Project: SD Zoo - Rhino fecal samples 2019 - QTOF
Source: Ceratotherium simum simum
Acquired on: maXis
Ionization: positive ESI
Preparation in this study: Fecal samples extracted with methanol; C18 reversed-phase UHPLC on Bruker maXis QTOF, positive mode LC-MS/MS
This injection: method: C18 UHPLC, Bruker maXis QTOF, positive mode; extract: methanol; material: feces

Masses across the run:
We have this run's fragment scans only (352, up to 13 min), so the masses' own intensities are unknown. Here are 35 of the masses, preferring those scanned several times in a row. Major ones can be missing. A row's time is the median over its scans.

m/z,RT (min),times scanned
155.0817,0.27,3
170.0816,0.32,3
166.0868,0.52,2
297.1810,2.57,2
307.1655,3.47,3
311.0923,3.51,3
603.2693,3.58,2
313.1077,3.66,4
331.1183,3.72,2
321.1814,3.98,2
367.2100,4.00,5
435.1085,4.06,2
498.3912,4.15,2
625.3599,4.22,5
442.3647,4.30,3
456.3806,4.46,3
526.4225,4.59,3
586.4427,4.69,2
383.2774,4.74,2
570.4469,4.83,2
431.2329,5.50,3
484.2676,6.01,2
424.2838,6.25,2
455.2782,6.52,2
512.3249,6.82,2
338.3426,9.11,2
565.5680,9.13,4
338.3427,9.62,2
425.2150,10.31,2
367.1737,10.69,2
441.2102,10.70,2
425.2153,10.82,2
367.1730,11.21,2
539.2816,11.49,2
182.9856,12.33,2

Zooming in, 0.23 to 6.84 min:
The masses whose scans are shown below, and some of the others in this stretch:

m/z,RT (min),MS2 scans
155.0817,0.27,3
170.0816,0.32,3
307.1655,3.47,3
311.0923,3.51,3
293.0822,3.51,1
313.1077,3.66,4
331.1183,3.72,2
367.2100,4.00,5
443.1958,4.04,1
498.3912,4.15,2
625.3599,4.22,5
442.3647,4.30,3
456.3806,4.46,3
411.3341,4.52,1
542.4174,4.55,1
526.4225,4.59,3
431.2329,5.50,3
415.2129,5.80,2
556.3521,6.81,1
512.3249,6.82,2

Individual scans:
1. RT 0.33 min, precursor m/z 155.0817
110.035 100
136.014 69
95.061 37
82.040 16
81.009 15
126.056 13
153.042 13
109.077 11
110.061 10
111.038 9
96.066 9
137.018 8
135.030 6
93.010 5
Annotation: Likely formula C7H10N2O2 ([M+H]+, ion C7H11N2O2+). (p = 0.97).
Annotated peaks: 126.056 C6H8NO2+ loss of CH3N | 110.061 C6H8NO+ loss of CH3NO | 110.035 C6H6O2+• | 109.077 C6H9N2+ loss of CH2O2 | 95.061 C5H7N2+ loss of C2H4O2 | 81.009 C3HN2O+ loss of C4H10O

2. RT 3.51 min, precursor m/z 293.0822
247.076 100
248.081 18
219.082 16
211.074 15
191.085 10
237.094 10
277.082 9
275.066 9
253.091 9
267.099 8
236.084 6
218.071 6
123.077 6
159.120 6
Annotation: The ion is C18H13O4+. This scan alone may not settle the call. (p = 0.97).
Annotated peaks: 247.076 C17H11O2+ loss of CH2O2 | 219.082 C16H11O+ loss of C2H2O3 | 211.074 C14H11O2+ loss of C4H2O2 | 191.085 C15H11+

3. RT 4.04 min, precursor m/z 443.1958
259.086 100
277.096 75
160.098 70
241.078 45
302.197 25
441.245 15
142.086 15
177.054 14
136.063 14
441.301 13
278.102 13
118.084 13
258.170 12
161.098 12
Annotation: No confident match or formula.

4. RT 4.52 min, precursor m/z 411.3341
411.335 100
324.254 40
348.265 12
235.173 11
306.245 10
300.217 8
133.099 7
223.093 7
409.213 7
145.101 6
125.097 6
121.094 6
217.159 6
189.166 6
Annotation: The ion is C22H43N4O3+. This scan alone may not settle the call. (p = 0.96).
Annotated peaks: 411.335 C22H43N4O3+ precursor | 348.265 C20H34N3O2+ | 324.254 C19H34NO3+ loss of C3H9N3 | 306.245 C19H32NO2+ | 217.159 C15H21O+ | 145.101 C11H13+ | 125.097 C8H13O+

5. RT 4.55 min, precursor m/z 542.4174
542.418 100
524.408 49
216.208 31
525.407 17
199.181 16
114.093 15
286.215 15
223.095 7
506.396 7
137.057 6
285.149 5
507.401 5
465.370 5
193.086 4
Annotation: Precursor loses H2O to 524.408, 2 H2O to 506.396.

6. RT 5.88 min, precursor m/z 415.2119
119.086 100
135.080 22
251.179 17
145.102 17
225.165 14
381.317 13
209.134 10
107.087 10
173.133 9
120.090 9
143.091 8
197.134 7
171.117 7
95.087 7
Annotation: Ion formula probably C24H31O6+. (p = 0.61).
Annotated peaks: 251.179 C19H23+ | 225.165 C17H21+ | 209.134 C16H17+ | 197.134 C15H17+ | 173.133 C13H17+ | 171.117 C13H15+ | 145.102 C11H13+ | 135.080 C9H11O+ | 119.086 C9H11+
Structure candidates for C24H32O7 [M+H-H2O]+, most likely first: COCC(Cc1ccc(OC)c(OC)c1)C(COC)Cc1cc(OC)c2c(c1)OCO2 0.14 | something else 0.86

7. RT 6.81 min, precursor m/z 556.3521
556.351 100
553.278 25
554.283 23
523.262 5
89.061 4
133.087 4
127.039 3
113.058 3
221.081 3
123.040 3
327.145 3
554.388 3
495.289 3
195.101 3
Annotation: By mass alone: 133.087 C6H13O3+, 89.061 C4H9O2+.

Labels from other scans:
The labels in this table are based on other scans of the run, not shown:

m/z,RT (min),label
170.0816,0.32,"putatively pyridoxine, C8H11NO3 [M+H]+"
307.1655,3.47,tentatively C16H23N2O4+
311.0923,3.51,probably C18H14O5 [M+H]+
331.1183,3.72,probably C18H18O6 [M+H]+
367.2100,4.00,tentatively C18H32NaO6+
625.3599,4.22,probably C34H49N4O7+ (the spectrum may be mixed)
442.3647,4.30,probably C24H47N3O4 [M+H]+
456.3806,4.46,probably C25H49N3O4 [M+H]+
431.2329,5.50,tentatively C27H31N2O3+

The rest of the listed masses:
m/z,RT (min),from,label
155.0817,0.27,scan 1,probably C7H10N2O2 [M+H]+
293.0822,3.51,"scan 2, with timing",probably [M+H-H2O]+ of the molecule that gives 311.0923 (C18H14O5)
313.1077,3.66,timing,probably [M+H-H2O]+ of the molecule that gives 331.1183 (C18H18O6)
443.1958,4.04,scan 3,unlabelled
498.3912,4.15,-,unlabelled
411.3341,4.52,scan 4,probably C22H43N4O3+
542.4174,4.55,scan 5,unlabelled
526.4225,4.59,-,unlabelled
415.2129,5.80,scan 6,tentatively C24H31O6+
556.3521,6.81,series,"probably a PEG-type polymer or detergent, in a series with steps of C2H4O"
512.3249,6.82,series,"probably a PEG-type polymer or detergent, in a series with steps of C2H4O"

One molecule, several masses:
- At 3.51 min, 2 masses probably come from one molecule, C18H14O5: 311.0923 [M+H]+ and 293.0822 [M+H-H2O]+.
- At 3.72 min, 2 masses probably come from one molecule, C18H18O6: 331.1183 [M+H]+ and 313.1077 [M+H-H2O]+.